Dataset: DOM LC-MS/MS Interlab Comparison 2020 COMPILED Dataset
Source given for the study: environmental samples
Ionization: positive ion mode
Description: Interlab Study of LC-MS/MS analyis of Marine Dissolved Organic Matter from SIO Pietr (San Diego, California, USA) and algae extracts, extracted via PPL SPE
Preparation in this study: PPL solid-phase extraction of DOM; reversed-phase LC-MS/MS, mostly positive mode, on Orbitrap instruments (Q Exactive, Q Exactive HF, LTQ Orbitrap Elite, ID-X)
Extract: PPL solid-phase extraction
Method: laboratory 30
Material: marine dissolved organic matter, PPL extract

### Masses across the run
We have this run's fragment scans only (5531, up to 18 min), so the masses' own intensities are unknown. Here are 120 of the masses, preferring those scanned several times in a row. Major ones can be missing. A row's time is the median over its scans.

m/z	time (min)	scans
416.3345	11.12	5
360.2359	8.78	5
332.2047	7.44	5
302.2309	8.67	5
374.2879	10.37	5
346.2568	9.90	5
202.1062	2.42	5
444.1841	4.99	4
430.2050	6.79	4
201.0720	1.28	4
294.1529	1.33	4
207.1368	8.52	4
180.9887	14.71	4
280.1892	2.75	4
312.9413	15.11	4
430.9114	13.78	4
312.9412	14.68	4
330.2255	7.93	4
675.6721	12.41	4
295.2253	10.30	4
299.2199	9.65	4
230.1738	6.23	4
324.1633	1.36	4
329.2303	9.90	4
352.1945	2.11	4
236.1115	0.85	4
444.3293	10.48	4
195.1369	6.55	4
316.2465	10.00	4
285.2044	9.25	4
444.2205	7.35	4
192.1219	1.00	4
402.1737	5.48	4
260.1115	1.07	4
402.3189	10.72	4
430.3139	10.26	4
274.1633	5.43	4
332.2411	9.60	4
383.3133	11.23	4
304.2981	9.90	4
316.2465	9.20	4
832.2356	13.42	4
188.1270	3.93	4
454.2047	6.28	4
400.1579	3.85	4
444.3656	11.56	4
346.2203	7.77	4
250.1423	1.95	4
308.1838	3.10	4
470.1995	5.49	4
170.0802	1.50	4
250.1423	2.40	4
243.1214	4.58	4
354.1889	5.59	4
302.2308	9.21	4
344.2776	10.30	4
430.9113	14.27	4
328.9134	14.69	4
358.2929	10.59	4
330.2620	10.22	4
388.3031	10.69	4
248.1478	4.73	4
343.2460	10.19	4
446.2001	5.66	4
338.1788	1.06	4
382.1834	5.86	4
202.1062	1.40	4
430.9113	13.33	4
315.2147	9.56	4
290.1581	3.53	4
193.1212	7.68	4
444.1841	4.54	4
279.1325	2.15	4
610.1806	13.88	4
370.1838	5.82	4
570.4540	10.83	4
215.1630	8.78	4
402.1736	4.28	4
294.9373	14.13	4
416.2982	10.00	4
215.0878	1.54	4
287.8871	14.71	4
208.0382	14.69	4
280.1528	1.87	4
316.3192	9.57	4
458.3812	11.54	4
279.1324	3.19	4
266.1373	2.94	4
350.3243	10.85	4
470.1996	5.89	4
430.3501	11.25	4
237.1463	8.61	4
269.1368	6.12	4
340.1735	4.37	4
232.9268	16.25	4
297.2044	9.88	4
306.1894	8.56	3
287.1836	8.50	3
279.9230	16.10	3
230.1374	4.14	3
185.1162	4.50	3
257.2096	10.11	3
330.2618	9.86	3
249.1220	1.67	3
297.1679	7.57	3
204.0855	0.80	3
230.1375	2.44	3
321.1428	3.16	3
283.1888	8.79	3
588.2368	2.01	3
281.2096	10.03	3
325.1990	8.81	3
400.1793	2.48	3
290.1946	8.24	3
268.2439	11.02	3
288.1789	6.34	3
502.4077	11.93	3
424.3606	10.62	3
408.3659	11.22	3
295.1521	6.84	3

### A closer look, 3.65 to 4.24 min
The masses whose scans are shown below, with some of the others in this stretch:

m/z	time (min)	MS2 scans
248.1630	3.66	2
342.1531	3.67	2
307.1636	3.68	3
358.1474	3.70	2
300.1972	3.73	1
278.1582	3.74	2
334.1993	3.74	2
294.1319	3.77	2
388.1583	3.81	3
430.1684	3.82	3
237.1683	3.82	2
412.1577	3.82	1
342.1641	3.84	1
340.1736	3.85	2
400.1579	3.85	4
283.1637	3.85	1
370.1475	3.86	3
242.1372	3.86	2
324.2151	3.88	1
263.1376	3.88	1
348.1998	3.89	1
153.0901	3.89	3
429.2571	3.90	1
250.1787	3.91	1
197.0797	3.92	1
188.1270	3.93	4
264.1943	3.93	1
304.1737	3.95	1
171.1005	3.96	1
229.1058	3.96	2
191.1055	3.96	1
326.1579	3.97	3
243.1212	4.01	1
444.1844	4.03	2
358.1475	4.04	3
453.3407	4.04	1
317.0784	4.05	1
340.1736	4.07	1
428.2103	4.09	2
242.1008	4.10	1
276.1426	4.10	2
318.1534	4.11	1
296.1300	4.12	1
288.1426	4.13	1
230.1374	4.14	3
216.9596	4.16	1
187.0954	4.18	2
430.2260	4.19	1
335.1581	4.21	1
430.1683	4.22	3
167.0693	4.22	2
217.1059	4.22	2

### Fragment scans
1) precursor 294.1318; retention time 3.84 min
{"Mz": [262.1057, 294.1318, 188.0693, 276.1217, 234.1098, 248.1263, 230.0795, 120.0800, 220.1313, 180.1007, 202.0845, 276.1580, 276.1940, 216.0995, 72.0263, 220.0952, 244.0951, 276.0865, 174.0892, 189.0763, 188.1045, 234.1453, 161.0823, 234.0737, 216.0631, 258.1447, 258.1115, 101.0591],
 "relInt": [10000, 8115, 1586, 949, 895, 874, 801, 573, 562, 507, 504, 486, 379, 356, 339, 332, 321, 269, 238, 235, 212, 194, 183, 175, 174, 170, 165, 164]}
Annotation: Composition C15H20NO5+; not identified further. Confidence 1.00.
Peak assignments: 120.0800: C8H10N+; 180.1007: C10H14NO2+; 188.0693: C11H10NO2+; 202.0845: C12H12NO2+; 220.1313: C13H18NO2+; 230.0795: C13H12NO3+; 248.1263: C14H18NO3+; 262.1057: C14H16NO4+; 276.1217: C15H18NO4+; 294.1318: precursor

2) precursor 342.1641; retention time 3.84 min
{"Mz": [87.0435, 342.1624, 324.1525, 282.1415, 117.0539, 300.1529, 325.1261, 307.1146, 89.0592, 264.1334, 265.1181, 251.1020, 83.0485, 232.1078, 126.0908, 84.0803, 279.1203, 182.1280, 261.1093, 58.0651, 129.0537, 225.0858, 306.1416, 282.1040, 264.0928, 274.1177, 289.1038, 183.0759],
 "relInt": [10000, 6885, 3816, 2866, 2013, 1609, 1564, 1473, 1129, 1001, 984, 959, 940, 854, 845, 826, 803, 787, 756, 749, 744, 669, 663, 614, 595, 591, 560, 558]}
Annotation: Ion formula probably C15H24N3O6+. Confidence 0.71.
Peak assignments: 58.0651: C3H8N+; 83.0485: C5H7O+; 84.0803: C5H10N+; 87.0435: C4H7O2+; 89.0592: C4H9O2+; 117.0539: C5H9O3+; 126.0908: C7H12NO+; 129.0537: C6H9O3+; 182.1280: C9H16N3O+; 183.0759: C8H11N2O3+; 225.0858: C10H13N2O4+; 251.1020: C12H15N2O4+; 264.1334: C13H18N3O3+; 274.1177: C14H16N3O3+; 300.1529: C13H22N3O5+; 324.1525: C15H22N3O5+; 342.1624: precursor

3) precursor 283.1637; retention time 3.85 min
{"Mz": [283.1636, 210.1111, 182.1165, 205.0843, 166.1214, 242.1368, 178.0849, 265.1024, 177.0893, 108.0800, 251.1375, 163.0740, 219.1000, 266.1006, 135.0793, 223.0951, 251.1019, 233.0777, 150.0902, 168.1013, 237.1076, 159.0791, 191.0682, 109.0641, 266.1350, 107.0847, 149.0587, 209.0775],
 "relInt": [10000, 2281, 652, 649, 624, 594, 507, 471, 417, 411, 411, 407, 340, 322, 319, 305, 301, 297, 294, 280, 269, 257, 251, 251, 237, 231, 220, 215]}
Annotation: Composition C14H23N2O4+; not identified further. This ion alone may not settle the call. Confidence 0.94.
Peak assignments: 107.0847: C8H11+; 108.0800: C7H10N+; 109.0641: C7H9O+; 135.0793: C9H11O+; 149.0587: C9H9O2+; 150.0902: C9H12NO+; 159.0791: C11H11O+; 163.0740: C10H11O2+; 166.1214: C10H16NO+; 168.1013: C9H14NO2+; 177.0893: C11H13O2+; 178.0849: C10H12NO2+; 182.1165: C10H16NO2+; 191.0682: C11H11O3+; 205.0843: C12H13O3+; 210.1111: C11H16NO3+; 219.1000: C13H15O3+; 223.0951: C12H15O4+; 242.1368: C12H20NO4+; 251.1375: C13H19N2O3+; 283.1636: precursor

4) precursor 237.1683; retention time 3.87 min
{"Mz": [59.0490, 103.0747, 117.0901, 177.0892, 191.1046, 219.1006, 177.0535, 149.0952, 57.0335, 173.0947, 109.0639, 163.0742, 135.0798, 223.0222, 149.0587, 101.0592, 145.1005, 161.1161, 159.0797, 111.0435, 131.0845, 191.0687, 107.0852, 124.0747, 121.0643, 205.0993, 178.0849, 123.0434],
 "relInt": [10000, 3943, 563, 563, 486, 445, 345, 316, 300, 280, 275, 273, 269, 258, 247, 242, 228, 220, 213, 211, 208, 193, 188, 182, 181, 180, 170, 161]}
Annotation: C11H25O5+; most likely C11H24O5 as [M+H]+. No structure assigned. Confidence 0.94. Likely class: Organooxygen compounds.
Peak assignments: 59.0490: C3H7O+; 103.0747: C5H11O2+; 117.0901: C6H13O2+

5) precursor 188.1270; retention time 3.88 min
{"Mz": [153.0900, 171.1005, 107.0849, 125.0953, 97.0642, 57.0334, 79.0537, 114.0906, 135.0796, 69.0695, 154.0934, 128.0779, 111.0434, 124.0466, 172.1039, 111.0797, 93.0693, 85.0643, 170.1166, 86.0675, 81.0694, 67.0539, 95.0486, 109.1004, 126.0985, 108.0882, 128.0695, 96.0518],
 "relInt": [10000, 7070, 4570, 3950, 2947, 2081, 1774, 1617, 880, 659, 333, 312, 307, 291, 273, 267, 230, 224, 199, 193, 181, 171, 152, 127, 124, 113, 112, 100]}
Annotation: Composition C9H18NO3+; not identified further. Confidence 1.00.
Peak assignments: 57.0334: C3H5O+; 69.0695: C5H9+; 79.0537: C6H7+; 97.0642: C6H9O+; 107.0849: C8H11+; 125.0953: C8H13O+; 135.0796: C9H11O+; 153.0900: C9H13O2+; 171.1005: C9H15O3+

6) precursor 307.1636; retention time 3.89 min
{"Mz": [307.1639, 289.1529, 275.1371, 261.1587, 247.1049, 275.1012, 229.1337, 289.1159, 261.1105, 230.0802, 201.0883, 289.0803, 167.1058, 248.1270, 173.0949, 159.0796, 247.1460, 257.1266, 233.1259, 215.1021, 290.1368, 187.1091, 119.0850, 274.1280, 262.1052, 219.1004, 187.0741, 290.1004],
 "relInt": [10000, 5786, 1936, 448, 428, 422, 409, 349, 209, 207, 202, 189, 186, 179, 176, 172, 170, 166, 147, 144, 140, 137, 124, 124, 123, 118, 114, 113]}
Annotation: C16H23N2O4+; most likely C16H22N2O4 as [M+H]+. No structure assigned. Confidence 0.74.
Peak assignments: 261.1587: C15H21N2O2+; 275.1371: C15H19N2O3+; 289.1529: C16H21N2O3+; 307.1639: precursor

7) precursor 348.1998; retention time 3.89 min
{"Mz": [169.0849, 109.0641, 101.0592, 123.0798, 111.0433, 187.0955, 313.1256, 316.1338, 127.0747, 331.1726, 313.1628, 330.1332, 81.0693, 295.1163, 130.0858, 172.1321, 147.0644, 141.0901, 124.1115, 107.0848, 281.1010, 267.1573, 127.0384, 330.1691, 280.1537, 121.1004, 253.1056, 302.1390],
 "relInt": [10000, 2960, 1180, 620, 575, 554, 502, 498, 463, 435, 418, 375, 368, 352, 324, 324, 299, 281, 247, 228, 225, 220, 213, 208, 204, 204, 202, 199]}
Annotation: C16H30NO7+; most likely C16H26O7 as [M+NH4]+. No structure assigned. Confidence 0.94.
Peak assignments: 101.0592: C5H9O2+; 109.0641: C7H9O+; 111.0433: C6H7O2+; 123.0798: C8H11O+; 127.0747: C7H11O2+; 169.0849: C9H13O3+; 187.0955: C9H15O4+; 313.1628: C16H25O6+; 331.1726: C16H27O7+

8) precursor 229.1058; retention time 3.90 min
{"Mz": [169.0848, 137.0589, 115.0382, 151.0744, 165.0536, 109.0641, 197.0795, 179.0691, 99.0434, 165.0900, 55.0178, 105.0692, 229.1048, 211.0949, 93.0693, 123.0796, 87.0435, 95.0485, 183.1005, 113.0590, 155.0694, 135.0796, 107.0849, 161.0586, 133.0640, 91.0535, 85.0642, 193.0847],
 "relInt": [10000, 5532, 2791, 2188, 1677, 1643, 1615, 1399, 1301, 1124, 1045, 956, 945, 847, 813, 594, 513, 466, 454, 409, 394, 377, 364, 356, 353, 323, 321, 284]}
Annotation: C11H17O5+; most likely C11H16O5 as [M+H]+. No structure assigned. Confidence 0.95.
Peak assignments: 55.0178: C3H3O+; 87.0435: C4H7O2+; 93.0693: C7H9+; 95.0485: C6H7O+; 99.0434: C5H7O2+; 105.0692: C8H9+; 109.0641: C7H9O+; 113.0590: C6H9O2+; 115.0382: C5H7O3+; 123.0796: C8H11O+; 137.0589: C8H9O2+; 151.0744: C9H11O2+; 165.0536: C9H9O3+; 165.0900: C10H13O2+; 169.0848: C9H13O3+; 179.0691: C10H11O3+; 183.1005: C10H15O3+; 197.0795: C10H13O4+; 211.0949: C11H15O4+; 229.1048: precursor

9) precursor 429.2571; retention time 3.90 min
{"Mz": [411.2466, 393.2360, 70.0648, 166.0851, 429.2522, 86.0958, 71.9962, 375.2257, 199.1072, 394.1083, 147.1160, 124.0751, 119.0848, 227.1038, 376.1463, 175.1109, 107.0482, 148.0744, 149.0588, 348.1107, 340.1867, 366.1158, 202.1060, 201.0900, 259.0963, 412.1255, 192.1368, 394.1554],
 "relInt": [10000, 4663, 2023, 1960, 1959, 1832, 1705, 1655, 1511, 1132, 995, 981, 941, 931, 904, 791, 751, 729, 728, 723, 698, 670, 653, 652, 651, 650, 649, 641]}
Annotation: C21H37N2O7+; most likely C21H36N2O7 as [M+H]+. No structure assigned. Confidence 0.82.
Peak assignments: 70.0648: C4H8N+; 86.0958: C5H12N+; 107.0482: C7H7O+; 119.0848: C9H11+; 124.0751: C7H10NO+; 147.1160: C11H15+; 148.0744: C9H10NO+; 149.0588: C9H9O2+; 166.0851: C9H12NO2+; 175.1109: C12H15O+; 192.1368: C12H18NO+; 199.1072: C9H15N2O3+; 201.0900: C13H13O2+; 202.1060: C9H16NO4+; 375.2257: C21H31N2O4+; 393.2360: C21H33N2O5+; 411.2466: C21H35N2O6+; 429.2522: precursor

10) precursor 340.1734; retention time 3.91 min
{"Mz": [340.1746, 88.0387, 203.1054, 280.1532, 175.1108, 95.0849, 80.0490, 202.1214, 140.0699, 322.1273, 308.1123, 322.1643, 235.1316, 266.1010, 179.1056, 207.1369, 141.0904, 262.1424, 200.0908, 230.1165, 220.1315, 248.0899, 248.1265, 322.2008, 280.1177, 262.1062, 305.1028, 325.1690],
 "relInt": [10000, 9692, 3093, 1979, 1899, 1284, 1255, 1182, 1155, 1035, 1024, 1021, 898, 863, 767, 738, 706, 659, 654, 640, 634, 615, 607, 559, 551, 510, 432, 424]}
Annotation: C17H26NO6+; most likely C17H25NO6 as [M+H]+. No structure assigned. Confidence 0.87.
Peak assignments: 80.0490: C5H6N+; 88.0387: C3H6NO2+; 95.0849: C7H11+; 140.0699: C7H10NO2+; 141.0904: C8H13O2+; 175.1108: C12H15O+; 179.1056: C11H15O2+; 200.0908: C9H14NO4+; 202.1214: C13H16NO+; 203.1054: C13H15O2+; 207.1369: C13H19O2+; 220.1315: C13H18NO2+; 230.1165: C14H16NO2+; 235.1316: C14H19O3+; 248.1265: C14H18NO3+; 262.1062: C14H16NO4+; 262.1424: C15H20NO3+; 266.1010: C13H16NO5+; 280.1532: C15H22NO4+; 340.1746: precursor

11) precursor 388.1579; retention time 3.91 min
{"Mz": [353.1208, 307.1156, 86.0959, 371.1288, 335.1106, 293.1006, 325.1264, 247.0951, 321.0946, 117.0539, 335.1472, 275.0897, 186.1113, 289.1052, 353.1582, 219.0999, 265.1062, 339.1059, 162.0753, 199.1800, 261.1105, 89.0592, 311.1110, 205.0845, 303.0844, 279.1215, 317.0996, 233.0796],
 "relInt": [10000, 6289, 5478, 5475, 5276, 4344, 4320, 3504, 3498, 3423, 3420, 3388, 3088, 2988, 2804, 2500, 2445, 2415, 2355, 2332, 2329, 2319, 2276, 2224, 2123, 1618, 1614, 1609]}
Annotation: Composition C17H26NO9+; not identified further. Confidence 1.00. Likely class: Prenol lipids.
Peak assignments: 89.0592: C4H9O2+; 117.0539: C5H9O3+; 162.0753: C6H12NO4+; 186.1113: C9H16NO3+; 205.0845: C12H13O3+; 219.0999: C13H15O3+; 247.0951: C14H15O4+; 261.1105: C15H17O4+; 265.1062: C14H17O5+; 275.0897: C15H15O5+; 279.1215: C15H19O5+; 289.1052: C16H17O5+; 293.1006: C15H17O6+; 303.0844: C16H15O6+; 307.1156: C16H19O6+; 311.1110: C15H19O7+; 317.0996: C17H17O6+; 321.0946: C16H17O7+; 325.1264: C16H21O7+; 335.1106: C17H19O7+; 339.1059: C16H19O8+; 353.1208: C17H21O8+

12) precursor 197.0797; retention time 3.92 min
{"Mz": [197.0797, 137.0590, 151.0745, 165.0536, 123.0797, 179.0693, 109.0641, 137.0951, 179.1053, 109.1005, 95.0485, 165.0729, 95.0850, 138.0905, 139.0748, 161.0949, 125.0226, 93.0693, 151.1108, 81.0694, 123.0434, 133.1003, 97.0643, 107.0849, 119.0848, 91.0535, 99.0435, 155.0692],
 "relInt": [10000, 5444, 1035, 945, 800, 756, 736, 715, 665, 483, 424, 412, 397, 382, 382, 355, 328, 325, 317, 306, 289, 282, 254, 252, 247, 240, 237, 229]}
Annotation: Composition C10H13O4+; not identified further. Confidence 1.00.
Peak assignments: 81.0694: C6H9+; 91.0535: C7H7+; 93.0693: C7H9+; 95.0485: C6H7O+; 95.0850: C7H11+; 97.0643: C6H9O+; 99.0435: C5H7O2+; 107.0849: C8H11+; 109.0641: C7H9O+; 109.1005: C8H13+; 119.0848: C9H11+; 123.0434: C7H7O2+; 123.0797: C8H11O+; 125.0226: C6H5O3+; 137.0590: C8H9O2+; 139.0748: C8H11O2+; 151.0745: C9H11O2+; 155.0692: C8H11O3+; 165.0536: C9H9O3+; 179.0693: C10H11O3+; 197.0797: precursor

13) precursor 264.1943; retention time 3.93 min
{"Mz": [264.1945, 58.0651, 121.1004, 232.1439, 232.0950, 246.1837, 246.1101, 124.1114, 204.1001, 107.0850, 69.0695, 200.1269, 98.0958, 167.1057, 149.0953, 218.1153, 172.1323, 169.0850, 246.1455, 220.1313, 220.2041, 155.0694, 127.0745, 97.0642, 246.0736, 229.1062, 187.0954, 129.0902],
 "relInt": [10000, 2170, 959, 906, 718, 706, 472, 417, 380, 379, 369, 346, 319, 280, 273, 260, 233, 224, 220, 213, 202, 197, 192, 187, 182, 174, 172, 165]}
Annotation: Composition C16H26NO2+; not identified further. Confidence 1.00.
Peak assignments: 58.0651: C3H8N+; 69.0695: C5H9+; 97.0642: C6H9O+; 98.0958: C6H12N+; 107.0850: C8H11+; 121.1004: C9H13+; 124.1114: C8H14N+; 127.0745: C7H11O2+; 129.0902: C7H13O2+; 149.0953: C10H13O+; 167.1057: C10H15O2+; 172.1323: C9H18NO2+; 220.1313: C13H18NO2+; 220.2041: C15H26N+; 232.1439: C15H20O2+•; 246.1837: C16H24NO+; 264.1945: precursor

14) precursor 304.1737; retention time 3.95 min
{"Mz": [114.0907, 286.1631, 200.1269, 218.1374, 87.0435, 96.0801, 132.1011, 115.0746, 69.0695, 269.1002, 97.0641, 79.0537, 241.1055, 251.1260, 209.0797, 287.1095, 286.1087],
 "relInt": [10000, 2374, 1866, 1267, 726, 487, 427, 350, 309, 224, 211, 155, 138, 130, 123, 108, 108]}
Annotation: C14H26NO6+; most likely C14H25NO6 as [M+H]+. No structure assigned. Confidence 0.99. Likely class: Fatty Acyls.
Peak assignments: 87.0435: C4H7O2+; 96.0801: C6H10N+; 114.0907: C6H12NO+; 132.1011: C6H14NO2+; 200.1269: C10H18NO3+; 218.1374: C10H20NO4+; 286.1631: C14H24NO5+

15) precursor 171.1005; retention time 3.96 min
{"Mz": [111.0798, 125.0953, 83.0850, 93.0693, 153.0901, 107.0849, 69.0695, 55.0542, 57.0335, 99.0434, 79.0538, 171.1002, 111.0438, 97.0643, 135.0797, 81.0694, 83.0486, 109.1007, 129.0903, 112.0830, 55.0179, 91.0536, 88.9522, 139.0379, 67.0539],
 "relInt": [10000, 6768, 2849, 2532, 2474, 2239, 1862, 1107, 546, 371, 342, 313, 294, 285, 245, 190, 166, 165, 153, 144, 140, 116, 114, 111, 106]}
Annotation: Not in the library, but it fragments like 3-phenyllactic acid (O=C(O)C(O)Cc1ccccc1) offset by +4.0313 = +H4. Formula C9H14O3, [M+H]+. Probably four more hydrogens; the site is not known. The link is tentative.
Peak assignments: 79.0538: C6H7+; 81.0694: C6H9+; 83.0850: C6H11+; 91.0536: C7H7+; 93.0693: C7H9+; 107.0849: C8H11+; 109.1007: C8H13+; 111.0798: C7H11O+; 125.0953: C8H13O+; 135.0797: C9H11O+; 153.0901: C9H13O2+; 171.1002: precursor

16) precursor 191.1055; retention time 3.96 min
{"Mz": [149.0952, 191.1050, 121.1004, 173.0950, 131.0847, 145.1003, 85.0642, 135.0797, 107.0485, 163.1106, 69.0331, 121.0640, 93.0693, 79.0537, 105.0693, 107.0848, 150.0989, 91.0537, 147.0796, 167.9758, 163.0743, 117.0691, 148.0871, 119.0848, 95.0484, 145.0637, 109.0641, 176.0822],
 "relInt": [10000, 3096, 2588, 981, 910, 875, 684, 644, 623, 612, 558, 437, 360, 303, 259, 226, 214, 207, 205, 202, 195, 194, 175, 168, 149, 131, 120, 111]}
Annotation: Composition C12H15O2+; not identified further. Confidence 1.00.
Peak assignments: 69.0331: C4H5O+; 85.0642: C5H9O+; 107.0485: C7H7O+; 121.0640: C8H9O+; 121.1004: C9H13+; 131.0847: C10H11+; 135.0797: C9H11O+; 145.1003: C11H13+; 149.0952: C10H13O+; 163.1106: C11H15O+; 173.0950: C12H13O+; 191.1050: precursor

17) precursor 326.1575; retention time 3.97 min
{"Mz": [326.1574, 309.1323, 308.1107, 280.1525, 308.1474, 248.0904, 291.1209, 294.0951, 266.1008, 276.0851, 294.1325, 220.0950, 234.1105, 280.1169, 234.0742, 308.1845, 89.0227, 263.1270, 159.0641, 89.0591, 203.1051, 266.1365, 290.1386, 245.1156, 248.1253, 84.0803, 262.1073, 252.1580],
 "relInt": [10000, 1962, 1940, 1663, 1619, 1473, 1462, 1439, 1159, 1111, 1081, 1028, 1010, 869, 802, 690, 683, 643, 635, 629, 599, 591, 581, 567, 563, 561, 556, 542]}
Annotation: Composition C16H24NO6+; not identified further. Confidence 0.97.
Peak assignments: 84.0803: C5H10N+; 89.0227: C3H5O3+; 89.0591: C4H9O2+; 159.0641: C7H11O4+; 203.1051: C13H15O2+; 220.0950: C12H14NO3+; 234.1105: C13H16NO3+; 245.1156: C15H17O3+; 248.0904: C13H14NO4+; 252.1580: C14H22NO3+; 263.1270: C15H19O4+; 266.1008: C13H16NO5+; 266.1365: C14H20NO4+; 280.1169: C14H18NO5+; 280.1525: C15H22NO4+; 291.1209: C16H19O5+; 294.1325: C15H20NO5+; 308.1474: C16H22NO5+; 309.1323: C16H21O6+; 326.1574: precursor

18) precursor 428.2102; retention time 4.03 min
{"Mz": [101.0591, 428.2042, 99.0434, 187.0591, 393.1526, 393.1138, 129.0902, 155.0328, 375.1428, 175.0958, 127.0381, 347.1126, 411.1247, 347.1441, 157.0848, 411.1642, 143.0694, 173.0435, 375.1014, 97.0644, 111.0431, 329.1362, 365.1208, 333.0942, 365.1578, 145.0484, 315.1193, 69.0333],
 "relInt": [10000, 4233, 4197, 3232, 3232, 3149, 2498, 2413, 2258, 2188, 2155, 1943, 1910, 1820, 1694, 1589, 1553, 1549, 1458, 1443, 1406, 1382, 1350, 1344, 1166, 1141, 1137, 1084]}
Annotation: C17H34NO11+; most likely C17H30O11 as [M+NH4]+. No structure assigned. Confidence 0.92.
Peak assignments: 69.0333: C4H5O+; 97.0644: C6H9O+; 99.0434: C5H7O2+; 101.0591: C5H9O2+; 111.0431: C6H7O2+; 127.0381: C6H7O3+; 129.0902: C7H13O2+; 143.0694: C7H11O3+; 145.0484: C6H9O4+; 155.0328: C7H7O4+; 157.0848: C8H13O3+; 173.0435: C7H9O5+; 175.0958: C8H15O4+; 187.0591: C8H11O5+

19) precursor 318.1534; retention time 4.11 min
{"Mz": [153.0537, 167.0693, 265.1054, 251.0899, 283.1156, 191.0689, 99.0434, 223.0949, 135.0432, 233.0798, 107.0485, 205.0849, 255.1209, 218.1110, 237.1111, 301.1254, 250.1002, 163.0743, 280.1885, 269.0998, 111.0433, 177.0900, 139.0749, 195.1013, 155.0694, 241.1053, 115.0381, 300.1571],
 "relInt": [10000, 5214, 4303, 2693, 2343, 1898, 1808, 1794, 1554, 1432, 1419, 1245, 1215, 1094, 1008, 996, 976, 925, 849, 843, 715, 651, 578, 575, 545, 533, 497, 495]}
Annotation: C14H24NO7+; most likely C14H20O7 as [M+NH4]+. No structure assigned. Confidence 0.98.
Peak assignments: 99.0434: C5H7O2+; 107.0485: C7H7O+; 111.0433: C6H7O2+; 115.0381: C5H7O3+; 135.0432: C8H7O2+; 139.0749: C8H11O2+; 153.0537: C8H9O3+; 155.0694: C8H11O3+; 163.0743: C10H11O2+; 167.0693: C9H11O3+; 177.0900: C11H13O2+; 191.0689: C11H11O3+; 195.1013: C11H15O3+; 205.0849: C12H13O3+; 223.0949: C12H15O4+; 233.0798: C13H13O4+; 237.1111: C13H17O4+; 241.1053: C12H17O5+; 251.0899: C13H15O5+; 255.1209: C13H19O5+; 265.1054: C14H17O5+; 269.0998: C13H17O6+; 283.1156: C14H19O6+; 301.1254: C14H21O7+

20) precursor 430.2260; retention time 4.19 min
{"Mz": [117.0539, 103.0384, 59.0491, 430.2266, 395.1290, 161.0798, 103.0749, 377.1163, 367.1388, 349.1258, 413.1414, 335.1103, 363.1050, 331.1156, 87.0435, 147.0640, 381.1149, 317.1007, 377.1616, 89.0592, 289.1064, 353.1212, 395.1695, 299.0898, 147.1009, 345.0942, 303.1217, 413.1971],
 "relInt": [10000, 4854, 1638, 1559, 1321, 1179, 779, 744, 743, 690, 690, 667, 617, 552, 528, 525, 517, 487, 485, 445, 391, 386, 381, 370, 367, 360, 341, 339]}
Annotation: C17H36NO11+; most likely C17H32O11 as [M+NH4]+. No structure assigned. Confidence 0.96. Likely class: Carboxylic acids and derivatives.
Peak assignments: 59.0491: C3H7O+; 87.0435: C4H7O2+; 89.0592: C4H9O2+; 103.0384: C4H7O3+; 103.0749: C5H11O2+; 117.0539: C5H9O3+; 147.0640: C6H11O4+; 161.0798: C7H13O4+; 430.2266: precursor
Candidates for C17H32O11 [M+NH4]+, with the chance of each: 0.44 COC(=O)COCCOCCOCCOCCOCCOCCOCC(=O)O; 0.56 something else

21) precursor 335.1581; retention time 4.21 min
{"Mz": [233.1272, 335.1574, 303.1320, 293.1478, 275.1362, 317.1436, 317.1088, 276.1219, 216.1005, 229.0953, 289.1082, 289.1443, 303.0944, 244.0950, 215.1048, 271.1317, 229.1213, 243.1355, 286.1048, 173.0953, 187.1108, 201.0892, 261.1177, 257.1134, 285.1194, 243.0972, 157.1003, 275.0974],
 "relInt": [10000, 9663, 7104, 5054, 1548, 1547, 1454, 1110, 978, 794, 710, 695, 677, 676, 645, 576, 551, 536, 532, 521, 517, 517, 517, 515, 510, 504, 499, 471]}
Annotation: Composition C17H23N2O5+; not identified further. Confidence 0.99.
Peak assignments: 157.1003: C12H13+; 173.0953: C12H13O+; 187.1108: C13H15O+; 201.0892: C13H13O2+; 215.1048: C14H15O2+; 216.1005: C13H14NO2+; 229.0953: C13H13N2O2+; 229.1213: C15H17O2+; 233.1272: C13H17N2O2+; 244.0950: C14H14NO3+; 276.1219: C15H18NO4+; 286.1048: C16H16NO4+; 293.1478: C15H21N2O4+; 303.1320: C16H19N2O4+; 335.1574: precursor

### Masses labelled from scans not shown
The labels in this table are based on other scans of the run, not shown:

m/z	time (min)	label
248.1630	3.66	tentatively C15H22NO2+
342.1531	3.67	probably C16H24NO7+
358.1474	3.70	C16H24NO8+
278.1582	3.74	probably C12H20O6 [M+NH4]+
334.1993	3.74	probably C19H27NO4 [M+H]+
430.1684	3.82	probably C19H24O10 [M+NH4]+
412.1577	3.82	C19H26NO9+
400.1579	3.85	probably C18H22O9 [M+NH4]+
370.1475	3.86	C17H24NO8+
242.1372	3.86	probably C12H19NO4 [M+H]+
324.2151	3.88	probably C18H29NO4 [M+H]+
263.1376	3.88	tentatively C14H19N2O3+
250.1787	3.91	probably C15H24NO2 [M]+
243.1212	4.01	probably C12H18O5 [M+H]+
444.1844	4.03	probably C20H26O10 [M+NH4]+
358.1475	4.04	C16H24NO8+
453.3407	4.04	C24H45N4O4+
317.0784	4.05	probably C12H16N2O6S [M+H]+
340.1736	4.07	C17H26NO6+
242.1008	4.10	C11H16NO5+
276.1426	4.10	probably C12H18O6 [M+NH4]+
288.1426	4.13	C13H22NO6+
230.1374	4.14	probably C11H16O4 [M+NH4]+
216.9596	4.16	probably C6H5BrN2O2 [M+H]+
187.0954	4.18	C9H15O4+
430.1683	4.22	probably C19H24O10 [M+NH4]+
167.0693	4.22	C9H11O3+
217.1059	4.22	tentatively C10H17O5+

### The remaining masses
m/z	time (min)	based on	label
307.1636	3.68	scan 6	probably C16H22N2O4 [M+H]+
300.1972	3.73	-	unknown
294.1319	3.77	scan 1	C15H20NO5+
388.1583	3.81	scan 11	C17H26NO9+
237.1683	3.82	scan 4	probably C11H24O5 [M+H]+
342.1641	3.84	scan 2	tentatively C15H24N3O6+
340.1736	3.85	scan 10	probably C17H25NO6 [M+H]+
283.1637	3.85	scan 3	probably C14H23N2O4+
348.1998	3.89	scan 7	probably C16H26O7 [M+NH4]+
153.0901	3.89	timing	probably [M+H-H2O]+ of the molecule that gives 171.1005 (C9H14O3)
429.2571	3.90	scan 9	probably C21H36N2O7 [M+H]+
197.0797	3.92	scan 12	C10H13O4+
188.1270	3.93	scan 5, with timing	probably [M+NH4]+ of the molecule that gives 171.1005 (C9H14O3)
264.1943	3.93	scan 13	C16H26NO2+
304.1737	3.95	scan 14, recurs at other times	probably C14H25NO6 [M+H]+ (perhaps background, or a peak's tail)
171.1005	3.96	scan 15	probably C9H14O3 [M+H]+
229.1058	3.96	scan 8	probably C11H16O5 [M+H]+
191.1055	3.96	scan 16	C12H15O2+
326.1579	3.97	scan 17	C16H24NO6+
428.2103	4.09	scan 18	probably C17H30O11 [M+NH4]+
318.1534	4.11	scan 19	probably C14H20O7 [M+NH4]+
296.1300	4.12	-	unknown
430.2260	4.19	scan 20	probably C17H32O11 [M+NH4]+
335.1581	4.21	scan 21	C17H23N2O5+

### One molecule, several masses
- At 3.96 min, 3 masses probably come from one molecule, C9H14O3: 171.1005 [M+H]+, 188.1270 [M+NH4]+ and 153.0901 [M+H-H2O]+.